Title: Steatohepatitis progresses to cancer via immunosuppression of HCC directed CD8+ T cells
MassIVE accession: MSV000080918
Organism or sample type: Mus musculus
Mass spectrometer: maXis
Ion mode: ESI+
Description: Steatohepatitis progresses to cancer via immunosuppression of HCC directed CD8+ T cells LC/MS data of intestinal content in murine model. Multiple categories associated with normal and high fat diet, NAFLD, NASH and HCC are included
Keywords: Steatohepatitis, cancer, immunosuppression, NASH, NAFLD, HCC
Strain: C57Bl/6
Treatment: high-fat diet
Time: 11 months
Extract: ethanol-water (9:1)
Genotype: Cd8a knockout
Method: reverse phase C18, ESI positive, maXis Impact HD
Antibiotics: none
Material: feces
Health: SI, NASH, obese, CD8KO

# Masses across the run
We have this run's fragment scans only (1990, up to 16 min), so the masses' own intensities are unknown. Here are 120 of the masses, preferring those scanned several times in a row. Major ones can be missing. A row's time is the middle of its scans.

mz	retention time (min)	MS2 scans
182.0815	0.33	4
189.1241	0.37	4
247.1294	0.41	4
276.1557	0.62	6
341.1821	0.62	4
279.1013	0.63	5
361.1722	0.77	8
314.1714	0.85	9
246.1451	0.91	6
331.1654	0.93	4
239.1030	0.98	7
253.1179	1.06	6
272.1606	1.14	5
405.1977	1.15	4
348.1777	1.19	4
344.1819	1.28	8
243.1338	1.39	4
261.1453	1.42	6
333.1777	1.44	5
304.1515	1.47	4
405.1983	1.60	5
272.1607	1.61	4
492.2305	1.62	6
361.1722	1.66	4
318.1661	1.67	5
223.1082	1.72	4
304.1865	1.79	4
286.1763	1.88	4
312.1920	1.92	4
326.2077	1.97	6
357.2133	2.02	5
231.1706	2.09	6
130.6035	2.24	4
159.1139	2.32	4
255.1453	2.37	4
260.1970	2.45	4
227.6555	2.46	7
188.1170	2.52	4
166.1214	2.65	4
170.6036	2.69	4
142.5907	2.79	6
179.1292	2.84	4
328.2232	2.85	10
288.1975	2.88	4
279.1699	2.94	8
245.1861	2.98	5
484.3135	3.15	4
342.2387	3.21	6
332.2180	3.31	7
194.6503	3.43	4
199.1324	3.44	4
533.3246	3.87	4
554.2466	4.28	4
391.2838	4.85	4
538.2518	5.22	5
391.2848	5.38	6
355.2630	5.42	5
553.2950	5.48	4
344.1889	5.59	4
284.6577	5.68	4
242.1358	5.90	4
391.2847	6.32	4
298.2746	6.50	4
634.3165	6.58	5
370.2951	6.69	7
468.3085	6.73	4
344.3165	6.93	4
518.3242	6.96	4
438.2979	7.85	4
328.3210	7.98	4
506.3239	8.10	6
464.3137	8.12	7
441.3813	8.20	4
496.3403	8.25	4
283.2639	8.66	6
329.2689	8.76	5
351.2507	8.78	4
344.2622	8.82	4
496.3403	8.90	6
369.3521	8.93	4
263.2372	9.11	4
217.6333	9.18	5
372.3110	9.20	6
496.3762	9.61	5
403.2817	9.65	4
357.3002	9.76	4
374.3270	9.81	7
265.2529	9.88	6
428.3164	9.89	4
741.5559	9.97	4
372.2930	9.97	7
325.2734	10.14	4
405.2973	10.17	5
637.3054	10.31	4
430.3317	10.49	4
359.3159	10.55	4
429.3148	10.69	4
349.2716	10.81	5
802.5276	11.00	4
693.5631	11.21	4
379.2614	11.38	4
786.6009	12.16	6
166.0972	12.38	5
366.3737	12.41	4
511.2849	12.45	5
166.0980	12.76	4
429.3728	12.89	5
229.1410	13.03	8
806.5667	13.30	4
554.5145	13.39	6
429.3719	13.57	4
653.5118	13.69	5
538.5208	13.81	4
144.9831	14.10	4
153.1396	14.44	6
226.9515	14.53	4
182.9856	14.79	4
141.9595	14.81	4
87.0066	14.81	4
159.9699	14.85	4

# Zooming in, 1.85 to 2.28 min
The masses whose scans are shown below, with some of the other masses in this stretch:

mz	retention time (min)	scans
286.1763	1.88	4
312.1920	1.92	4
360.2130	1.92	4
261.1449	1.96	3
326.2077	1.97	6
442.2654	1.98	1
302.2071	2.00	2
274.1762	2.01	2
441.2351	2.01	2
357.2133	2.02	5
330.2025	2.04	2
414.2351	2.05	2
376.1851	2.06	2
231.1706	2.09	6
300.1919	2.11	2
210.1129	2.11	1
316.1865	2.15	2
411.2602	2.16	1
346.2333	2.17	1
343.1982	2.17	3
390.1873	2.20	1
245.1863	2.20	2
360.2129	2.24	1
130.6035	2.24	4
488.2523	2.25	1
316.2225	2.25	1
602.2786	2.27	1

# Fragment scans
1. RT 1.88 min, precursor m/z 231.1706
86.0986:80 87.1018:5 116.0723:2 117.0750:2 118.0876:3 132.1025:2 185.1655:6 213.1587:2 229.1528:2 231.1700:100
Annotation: The ion is C11H23N2O3+. A better scan would help confirm this.

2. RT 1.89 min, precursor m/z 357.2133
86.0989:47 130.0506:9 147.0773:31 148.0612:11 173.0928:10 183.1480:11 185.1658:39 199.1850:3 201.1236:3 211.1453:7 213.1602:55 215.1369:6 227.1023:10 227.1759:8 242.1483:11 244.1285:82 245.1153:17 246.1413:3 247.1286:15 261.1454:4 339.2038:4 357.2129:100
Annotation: Ion formula probably C16H29N4O5+. (p = 0.70).
Assigned peaks: 130.0506 C5H8NO3+; 147.0773 C5H11N2O3+; 148.0612 C5H10NO4+; 173.0928 C7H13N2O3+; 185.1658 C10H21N2O+; 211.1453 C11H19N2O2+; 213.1602 C11H21N2O2+; 227.1023 C10H15N2O4+; 227.1759 C12H23N2O2+; 245.1153 C10H17N2O5+; 247.1286 C10H19N2O5+; 261.1454 C11H21N2O5+; 339.2038 C16H27N4O4+; 357.2129 precursor

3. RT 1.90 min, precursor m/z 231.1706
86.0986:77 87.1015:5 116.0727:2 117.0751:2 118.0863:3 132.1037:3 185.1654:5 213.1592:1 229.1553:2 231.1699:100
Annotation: The ion is C11H23N2O3+. A better scan would help confirm this.

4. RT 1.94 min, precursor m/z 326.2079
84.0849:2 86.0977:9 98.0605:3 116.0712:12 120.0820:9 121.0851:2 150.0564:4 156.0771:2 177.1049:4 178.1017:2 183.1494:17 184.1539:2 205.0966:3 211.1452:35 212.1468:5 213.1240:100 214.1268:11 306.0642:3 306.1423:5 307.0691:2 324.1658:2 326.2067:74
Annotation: Ion C16H28N3O4+, likely [M+H]+ of C16H27N3O4; structure open. (p = 0.97). Likely class: Polypeptides.
Assigned peaks: 86.0977 C5H12N+; 116.0712 C5H10NO2+; 120.0820 C8H10N+; 183.1494 C10H19N2O+; 211.1452 C11H19N2O2+; 213.1240 C10H17N2O3+; 326.2067 precursor
Ranked candidates for C16H27N3O4 [M+H]+: Ile-Pro-Pro, CCC(C)C(N)C(=O)N1CCCC1C(=O)N1CCCC1C(=O)O, p=0.47; Leu-Pro-Pro, CC(C)CC(N)C(=O)N1CCCC1C(=O)N1CCCC1C(=O)O, p=0.32; none of these, p=0.21

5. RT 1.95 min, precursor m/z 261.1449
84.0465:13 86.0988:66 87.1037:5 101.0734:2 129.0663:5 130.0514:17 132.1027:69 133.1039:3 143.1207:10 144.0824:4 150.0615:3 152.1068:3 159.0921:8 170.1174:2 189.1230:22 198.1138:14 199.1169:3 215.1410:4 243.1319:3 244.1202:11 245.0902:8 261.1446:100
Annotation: The ion is C11H21N2O5+. A better scan would help confirm this.

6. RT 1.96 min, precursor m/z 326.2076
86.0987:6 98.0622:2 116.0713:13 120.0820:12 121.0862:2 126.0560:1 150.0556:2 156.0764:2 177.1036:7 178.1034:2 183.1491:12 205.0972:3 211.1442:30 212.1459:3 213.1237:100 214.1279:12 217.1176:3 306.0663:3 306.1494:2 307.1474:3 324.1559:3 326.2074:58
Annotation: Ion C16H28N3O4+, likely [M+H]+ of C16H27N3O4; structure open. (p = 0.96).
Assigned peaks: 116.0713 C5H10NO2+; 120.0820 C8H10N+; 177.1036 C10H13N2O+; 183.1491 C10H19N2O+; 211.1442 C11H19N2O2+; 213.1237 C10H17N2O3+; 326.2074 precursor
Ranked candidates for C16H27N3O4 [M+H]+: Ile-Pro-Pro, CCC(C)C(N)C(=O)N1CCCC1C(=O)N1CCCC1C(=O)O, p=0.47; Leu-Pro-Pro, CC(C)CC(N)C(=O)N1CCCC1C(=O)N1CCCC1C(=O)O, p=0.32; none of these, p=0.21

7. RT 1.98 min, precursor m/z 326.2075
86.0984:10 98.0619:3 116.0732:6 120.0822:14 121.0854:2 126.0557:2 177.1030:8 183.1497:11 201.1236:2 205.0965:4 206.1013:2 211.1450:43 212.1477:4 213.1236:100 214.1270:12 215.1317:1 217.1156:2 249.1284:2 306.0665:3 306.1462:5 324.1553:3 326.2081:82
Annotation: Ion C16H28N3O4+, likely [M+H]+ of C16H27N3O4; structure open. (p = 0.99). Likely class: Polypeptides.
Assigned peaks: 120.0822 C8H10N+; 177.1030 C10H13N2O+; 183.1497 C10H19N2O+; 211.1450 C11H19N2O2+; 213.1236 C10H17N2O3+; 326.2081 precursor
Ranked candidates for C16H27N3O4 [M+H]+: Ile-Pro-Pro, CCC(C)C(N)C(=O)N1CCCC1C(=O)N1CCCC1C(=O)O, p=0.44; Leu-Pro-Pro, CC(C)CC(N)C(=O)N1CCCC1C(=O)N1CCCC1C(=O)O, p=0.26; none of these, p=0.30

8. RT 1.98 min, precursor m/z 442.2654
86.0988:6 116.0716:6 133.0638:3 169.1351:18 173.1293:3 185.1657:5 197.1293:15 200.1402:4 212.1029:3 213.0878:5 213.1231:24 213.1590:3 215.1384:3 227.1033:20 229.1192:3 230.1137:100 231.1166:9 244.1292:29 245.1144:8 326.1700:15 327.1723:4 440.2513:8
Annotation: Ion C20H36N5O6+, likely [M+H]+ of C20H35N5O6; structure open. (p = 0.85).
Assigned peaks: 116.0716 C5H10NO2+; 169.1351 C9H17N2O+; 185.1657 C10H21N2O+; 197.1293 C10H17N2O2+; 213.0878 C9H13N2O4+; 227.1033 C10H15N2O4+; 230.1137 C9H16N3O4+; 244.1292 C10H18N3O4+; 245.1144 C10H17N2O5+

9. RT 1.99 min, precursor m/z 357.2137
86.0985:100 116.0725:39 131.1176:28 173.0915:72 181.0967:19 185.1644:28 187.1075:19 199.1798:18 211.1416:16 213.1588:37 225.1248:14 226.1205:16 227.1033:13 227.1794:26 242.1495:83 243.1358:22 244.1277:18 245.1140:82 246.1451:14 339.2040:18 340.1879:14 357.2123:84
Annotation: Ion C16H29N4O5+, likely [M+H]+ of C16H28N4O5; structure open. (p = 0.91).
Assigned peaks: 131.1176 C6H15N2O+; 187.1075 C8H15N2O3+; 211.1416 C6H19N4O4+; 225.1248 C11H17N2O3+; 227.1033 C10H15N2O4+; 242.1495 C11H20N3O3+; 243.1358 C11H19N2O4+; 245.1140 C10H17N2O5+; 246.1451 C10H20N3O4+; 339.2040 C16H27N4O4+; 340.1879 C16H26N3O5+; 357.2123 precursor

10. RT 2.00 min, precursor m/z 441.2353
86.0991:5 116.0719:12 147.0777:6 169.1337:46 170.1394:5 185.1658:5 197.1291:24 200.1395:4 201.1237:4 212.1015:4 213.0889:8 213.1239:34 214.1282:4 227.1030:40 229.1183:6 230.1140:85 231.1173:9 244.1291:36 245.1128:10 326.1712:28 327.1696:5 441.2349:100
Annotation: Ion C20H33N4O7+, likely [M+H]+ of C20H32N4O7; structure open. (p = 0.80).
Assigned peaks: 116.0719 C5H10NO2+; 147.0777 C5H11N2O3+; 169.1337 C9H17N2O+; 185.1658 C10H21N2O+; 197.1291 C10H17N2O2+; 200.1395 C9H18N3O2+; 201.1237 C9H17N2O3+; 213.0889 C9H13N2O4+; 213.1239 C10H17N2O3+; 227.1030 C10H15N2O4+; 229.1183 C10H17N2O4+; 230.1140 C9H16N3O4+; 244.1291 C10H18N3O4+; 245.1128 C10H17N2O5+; 326.1712 C15H24N3O5+; 441.2349 precursor
Ranked candidates for C20H32N4O7 [M+H]+: CC(C)C(NC(=O)C1CCCN1)C(=O)NC(CCC(=O)O)C(=O)N1CCCC1C(=O)O (in silico), p=0.11; none of these, p=0.89

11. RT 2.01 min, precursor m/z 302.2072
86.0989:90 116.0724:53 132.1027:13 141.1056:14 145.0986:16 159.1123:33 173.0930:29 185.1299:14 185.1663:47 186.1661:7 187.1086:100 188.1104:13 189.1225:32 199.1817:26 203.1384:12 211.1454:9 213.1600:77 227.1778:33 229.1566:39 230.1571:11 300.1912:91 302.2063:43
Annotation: Ion formula probably C14H28N3O4+. A better scan would help confirm this.

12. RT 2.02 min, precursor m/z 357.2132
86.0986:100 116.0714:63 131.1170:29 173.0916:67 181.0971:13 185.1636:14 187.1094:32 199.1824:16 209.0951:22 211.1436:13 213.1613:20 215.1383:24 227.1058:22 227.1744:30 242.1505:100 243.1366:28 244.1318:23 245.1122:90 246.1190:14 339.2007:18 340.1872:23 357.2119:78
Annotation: Precursor loses NH3 to 340.1872. Fragments with one fitting formula: 116.0714 C5H10NO2+.

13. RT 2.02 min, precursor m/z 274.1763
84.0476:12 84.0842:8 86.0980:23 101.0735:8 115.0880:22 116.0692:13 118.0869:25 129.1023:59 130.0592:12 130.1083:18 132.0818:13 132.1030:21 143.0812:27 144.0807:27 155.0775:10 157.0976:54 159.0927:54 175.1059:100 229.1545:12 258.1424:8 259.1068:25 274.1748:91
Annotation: Precursor loses CH3NO to 229.1545. Fragments with one fitting formula: 143.0812 C6H11N2O2+, 132.1030 C6H14NO2+, 118.0869 C5H12NO2+.

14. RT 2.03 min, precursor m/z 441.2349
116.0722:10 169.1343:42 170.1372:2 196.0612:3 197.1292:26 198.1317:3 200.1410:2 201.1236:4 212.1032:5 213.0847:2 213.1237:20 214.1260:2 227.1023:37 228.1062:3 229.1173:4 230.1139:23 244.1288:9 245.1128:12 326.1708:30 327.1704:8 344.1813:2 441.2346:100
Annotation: Ion C20H33N4O7+, likely [M+H]+ of C20H32N4O7; structure open. (p = 0.97).
Assigned peaks: 169.1343 C9H17N2O+; 196.0612 C9H10NO4+; 197.1292 C10H17N2O2+; 200.1410 C9H18N3O2+; 201.1236 C9H17N2O3+; 212.1032 C9H14N3O3+; 213.0847 C4H13N4O6+; 213.1237 C10H17N2O3+; 227.1023 C10H15N2O4+; 230.1139 C9H16N3O4+; 244.1288 C10H18N3O4+; 245.1128 C10H17N2O5+; 326.1708 C15H24N3O5+; 327.1704 C19H23N2O3+; 344.1813 C15H26N3O6+; 441.2346 precursor
Ranked candidates for C20H32N4O7 [M+H]+: CC(C)C(NC(=O)C1CCCN1)C(=O)NC(CCC(=O)O)C(=O)N1CCCC1C(=O)O (in silico), p=0.14; none of these, p=0.86

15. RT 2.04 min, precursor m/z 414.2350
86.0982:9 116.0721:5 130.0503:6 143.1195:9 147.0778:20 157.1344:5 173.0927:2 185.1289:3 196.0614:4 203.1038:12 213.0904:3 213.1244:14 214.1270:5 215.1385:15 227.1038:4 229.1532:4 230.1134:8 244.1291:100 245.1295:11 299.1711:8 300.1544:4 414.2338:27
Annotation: Ion C18H32N5O6+, likely [M+H]+ of C18H31N5O6; structure open. (p = 0.97). Likely class: Polypeptides.
Assigned peaks: 130.0503 C5H8NO3+; 147.0778 C5H11N2O3+; 157.1344 C8H17N2O+; 203.1038 C8H15N2O4+; 213.1244 C10H17N2O3+; 227.1038 C10H15N2O4+; 230.1134 C9H16N3O4+; 244.1291 C10H18N3O4+; 299.1711 C13H23N4O4+; 414.2338 precursor

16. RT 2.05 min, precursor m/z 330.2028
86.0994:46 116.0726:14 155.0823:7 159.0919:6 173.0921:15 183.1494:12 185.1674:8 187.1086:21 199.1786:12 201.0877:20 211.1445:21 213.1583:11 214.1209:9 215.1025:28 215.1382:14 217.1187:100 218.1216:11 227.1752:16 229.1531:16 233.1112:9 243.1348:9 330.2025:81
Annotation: Ion C15H28N3O5+, likely [M+H]+ of C15H27N3O5; structure open. (p = 0.97).
Assigned peaks: 155.0823 C7H11N2O2+; 159.0919 C10H11N2+; 173.0921 C7H13N2O3+; 183.1494 C10H19N2O+; 187.1086 C8H15N2O3+; 201.0877 C8H13N2O4+; 211.1445 C11H19N2O2+; 215.1025 C9H15N2O4+; 217.1187 C9H17N2O4+; 227.1752 C12H23N2O2+; 243.1348 C11H19N2O4+; 330.2025 precursor
Ranked candidates for C15H27N3O5 [M+H]+: Ile-Pro-Thr, CCC(C)C(N)C(=O)N1CCCC1C(=O)NC(C(=O)O)C(C)O, p=0.20; Leu-Pro-Thr, CC(C)CC(N)C(=O)N1CCCC1C(=O)NC(C(=O)O)C(C)O, p=0.06; Ile-Thr-Pro, CCC(C)C(N)C(=O)NC(C(=O)N1CCCC1C(=O)O)C(C)O, p=0.03; none of these, p=0.71

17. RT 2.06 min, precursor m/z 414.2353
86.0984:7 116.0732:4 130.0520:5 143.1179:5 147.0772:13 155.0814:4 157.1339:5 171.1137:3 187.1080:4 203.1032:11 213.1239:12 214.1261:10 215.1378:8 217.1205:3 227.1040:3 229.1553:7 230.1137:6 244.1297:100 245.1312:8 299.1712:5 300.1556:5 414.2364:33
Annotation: Ion C18H32N5O6+, likely [M+H]+ of C18H31N5O6; structure open. (p = 0.97). Likely class: Polypeptides.
Assigned peaks: 143.1179 C7H15N2O+; 147.0772 C5H11N2O3+; 155.0814 C7H11N2O2+; 157.1339 C8H17N2O+; 203.1032 C8H15N2O4+; 213.1239 C10H17N2O3+; 229.1553 C11H21N2O3+; 230.1137 C9H16N3O4+; 244.1297 C10H18N3O4+; 299.1712 C13H23N4O4+; 300.1556 C13H22N3O5+; 414.2364 precursor

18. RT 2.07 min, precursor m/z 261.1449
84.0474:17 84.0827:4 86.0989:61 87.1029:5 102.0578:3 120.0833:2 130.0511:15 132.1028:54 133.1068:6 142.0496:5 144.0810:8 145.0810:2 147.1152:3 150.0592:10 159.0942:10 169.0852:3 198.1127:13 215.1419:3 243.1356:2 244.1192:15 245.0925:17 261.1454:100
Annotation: The ion is C11H21N2O5+. A better scan would help confirm this.

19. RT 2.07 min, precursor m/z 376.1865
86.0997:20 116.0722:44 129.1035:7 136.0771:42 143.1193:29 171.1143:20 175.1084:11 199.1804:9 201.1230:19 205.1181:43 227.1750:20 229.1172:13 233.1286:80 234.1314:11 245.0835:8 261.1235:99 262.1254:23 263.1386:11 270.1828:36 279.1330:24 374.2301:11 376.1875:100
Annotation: Ion C19H26N3O5+, likely [M+H]+ of C19H25N3O5; structure open. A better scan would help confirm this. (p = 0.74).
Assigned peaks: 129.1035 C6H13N2O+; 136.0771 C8H10NO+; 143.1193 C7H15N2O+; 171.1143 C8H15N2O2+; 175.1084 C7H15N2O3+; 201.1230 C9H17N2O3+; 205.1181 C8H17N2O4+; 233.1286 C13H17N2O2+; 261.1235 C14H17N2O3+; 263.1386 C14H19N2O3+; 376.1875 precursor
Ranked candidates for C19H25N3O5 [M+H]+: Tyr-Pro-Pro, NC(Cc1ccc(O)cc1)C(=O)N1CCCC1C(=O)N1CCCC1C(=O)O, p=0.42; none of these, p=0.58

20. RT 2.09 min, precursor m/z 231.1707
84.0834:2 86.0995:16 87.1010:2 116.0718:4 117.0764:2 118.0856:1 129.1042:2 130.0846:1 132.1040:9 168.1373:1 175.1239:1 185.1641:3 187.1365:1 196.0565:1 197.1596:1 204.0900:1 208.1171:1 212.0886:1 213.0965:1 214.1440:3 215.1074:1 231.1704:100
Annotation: The ion is C11H23N2O3+. A better scan would help confirm this.

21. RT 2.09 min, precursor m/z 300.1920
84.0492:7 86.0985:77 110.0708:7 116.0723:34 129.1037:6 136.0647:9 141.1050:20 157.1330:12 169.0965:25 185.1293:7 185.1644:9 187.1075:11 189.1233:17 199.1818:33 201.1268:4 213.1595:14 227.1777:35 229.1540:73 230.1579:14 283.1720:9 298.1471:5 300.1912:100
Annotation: The ion is C14H26N3O4+. A better scan would help confirm this.

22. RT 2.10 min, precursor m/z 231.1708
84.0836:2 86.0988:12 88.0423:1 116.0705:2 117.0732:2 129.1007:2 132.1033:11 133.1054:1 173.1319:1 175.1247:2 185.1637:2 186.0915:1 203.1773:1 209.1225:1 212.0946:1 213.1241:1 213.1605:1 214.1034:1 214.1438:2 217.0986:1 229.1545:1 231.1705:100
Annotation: The ion is C11H23N2O3+. A better scan would help confirm this.

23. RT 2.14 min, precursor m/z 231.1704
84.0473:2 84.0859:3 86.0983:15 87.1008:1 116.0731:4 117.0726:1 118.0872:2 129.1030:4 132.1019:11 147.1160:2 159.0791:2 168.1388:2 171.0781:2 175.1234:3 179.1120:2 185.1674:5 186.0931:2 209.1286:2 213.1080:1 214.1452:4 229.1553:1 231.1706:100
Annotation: Ion C11H23N2O3+, likely [M+H]+ of C11H22N2O3; structure open.

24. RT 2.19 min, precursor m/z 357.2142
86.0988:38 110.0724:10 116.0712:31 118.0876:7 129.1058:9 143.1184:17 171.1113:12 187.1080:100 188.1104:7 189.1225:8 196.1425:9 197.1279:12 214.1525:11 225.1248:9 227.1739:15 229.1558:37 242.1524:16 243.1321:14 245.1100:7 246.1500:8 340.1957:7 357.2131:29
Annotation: Ion C16H29N4O5+, likely [M+H]+ of C16H28N4O5; structure open. (p = 0.92).
Assigned peaks: 110.0724 C5H8N3+; 116.0712 C5H10NO2+; 118.0876 C5H12NO2+; 143.1184 C7H15N2O+; 187.1080 C8H15N2O3+; 225.1248 C11H17N2O3+; 229.1558 C11H21N2O3+; 246.1500 C15H20NO2+; 357.2131 precursor

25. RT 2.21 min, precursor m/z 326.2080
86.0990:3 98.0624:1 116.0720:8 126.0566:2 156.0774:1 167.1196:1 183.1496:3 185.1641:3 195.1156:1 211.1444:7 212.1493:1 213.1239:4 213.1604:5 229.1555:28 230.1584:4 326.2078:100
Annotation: Ion C16H28N3O4+, likely [M+H]+ of C16H27N3O4; structure open. (p = 0.97). Likely class: Polypeptides.
Assigned peaks: 183.1496 C10H19N2O+; 211.1444 C11H19N2O2+; 213.1239 C10H17N2O3+; 213.1604 C11H21N2O2+; 229.1555 C11H21N2O3+; 326.2078 precursor
Ranked candidates for C16H27N3O4 [M+H]+: Pro-Ile-Pro, CCC(C)C(NC(=O)C1CCCN1)C(=O)N1CCCC1C(=O)O, p=0.20; Pro-Pro-Ile, CCC(C)C(NC(=O)C1CCCN1C(=O)C1CCCN1)C(=O)O, p=0.11; Pro-Leu-Pro, CC(C)CC(NC(=O)C1CCCN1)C(=O)N1CCCC1C(=O)O, p=0.08; Pro-Pro-Leu, CC(C)CC(NC(=O)C1CCCN1C(=O)C1CCCN1)C(=O)O, p=0.05; none of these, p=0.56

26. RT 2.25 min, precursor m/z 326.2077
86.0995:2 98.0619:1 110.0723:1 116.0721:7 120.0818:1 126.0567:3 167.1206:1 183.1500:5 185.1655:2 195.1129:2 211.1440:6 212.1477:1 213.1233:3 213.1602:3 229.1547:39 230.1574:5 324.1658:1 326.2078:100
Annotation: Ion C16H28N3O4+, likely [M+H]+ of C16H27N3O4; structure open. (p = 0.97). Likely class: Polypeptides.
Assigned peaks: 183.1500 C10H19N2O+; 185.1655 C10H21N2O+; 211.1440 C11H19N2O2+; 213.1233 C10H17N2O3+; 213.1602 C11H21N2O2+; 229.1547 C11H21N2O3+; 326.2078 precursor
Ranked candidates for C16H27N3O4 [M+H]+: Pro-Ile-Pro, CCC(C)C(NC(=O)C1CCCN1)C(=O)N1CCCC1C(=O)O, p=0.20; Pro-Pro-Ile, CCC(C)C(NC(=O)C1CCCN1C(=O)C1CCCN1)C(=O)O, p=0.11; Pro-Leu-Pro, CC(C)CC(NC(=O)C1CCCN1)C(=O)N1CCCC1C(=O)O, p=0.08; Pro-Pro-Leu, CC(C)CC(NC(=O)C1CCCN1C(=O)C1CCCN1)C(=O)O, p=0.05; none of these, p=0.56

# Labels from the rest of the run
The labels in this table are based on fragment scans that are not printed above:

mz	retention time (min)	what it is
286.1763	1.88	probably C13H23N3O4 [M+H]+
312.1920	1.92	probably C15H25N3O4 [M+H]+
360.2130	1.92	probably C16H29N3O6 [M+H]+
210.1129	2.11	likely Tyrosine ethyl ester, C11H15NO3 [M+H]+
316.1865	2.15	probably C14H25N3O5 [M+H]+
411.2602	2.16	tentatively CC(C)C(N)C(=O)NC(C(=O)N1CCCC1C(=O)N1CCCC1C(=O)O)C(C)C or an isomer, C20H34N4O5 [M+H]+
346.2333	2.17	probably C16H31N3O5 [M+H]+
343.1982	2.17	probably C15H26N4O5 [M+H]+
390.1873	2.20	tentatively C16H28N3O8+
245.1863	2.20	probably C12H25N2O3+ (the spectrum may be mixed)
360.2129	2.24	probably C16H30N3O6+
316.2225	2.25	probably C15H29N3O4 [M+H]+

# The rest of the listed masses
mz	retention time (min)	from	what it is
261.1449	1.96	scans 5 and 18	probably C11H21N2O5+
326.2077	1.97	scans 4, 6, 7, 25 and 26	probably C16H27N3O4 [M+H]+
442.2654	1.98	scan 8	probably C20H35N5O6 [M+H]+
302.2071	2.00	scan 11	tentatively C14H28N3O4+
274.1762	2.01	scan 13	unknown
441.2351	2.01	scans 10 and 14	probably C20H32N4O7 [M+H]+
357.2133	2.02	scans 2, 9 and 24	probably C16H28N4O5 [M+H]+
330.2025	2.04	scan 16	probably C15H27N3O5 [M+H]+
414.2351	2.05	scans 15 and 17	probably C18H31N5O6 [M+H]+
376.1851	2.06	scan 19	probably C19H25N3O5 [M+H]+
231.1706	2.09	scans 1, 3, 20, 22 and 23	probably C11H22N2O3 [M+H]+
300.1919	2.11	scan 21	probably C14H26N3O4+
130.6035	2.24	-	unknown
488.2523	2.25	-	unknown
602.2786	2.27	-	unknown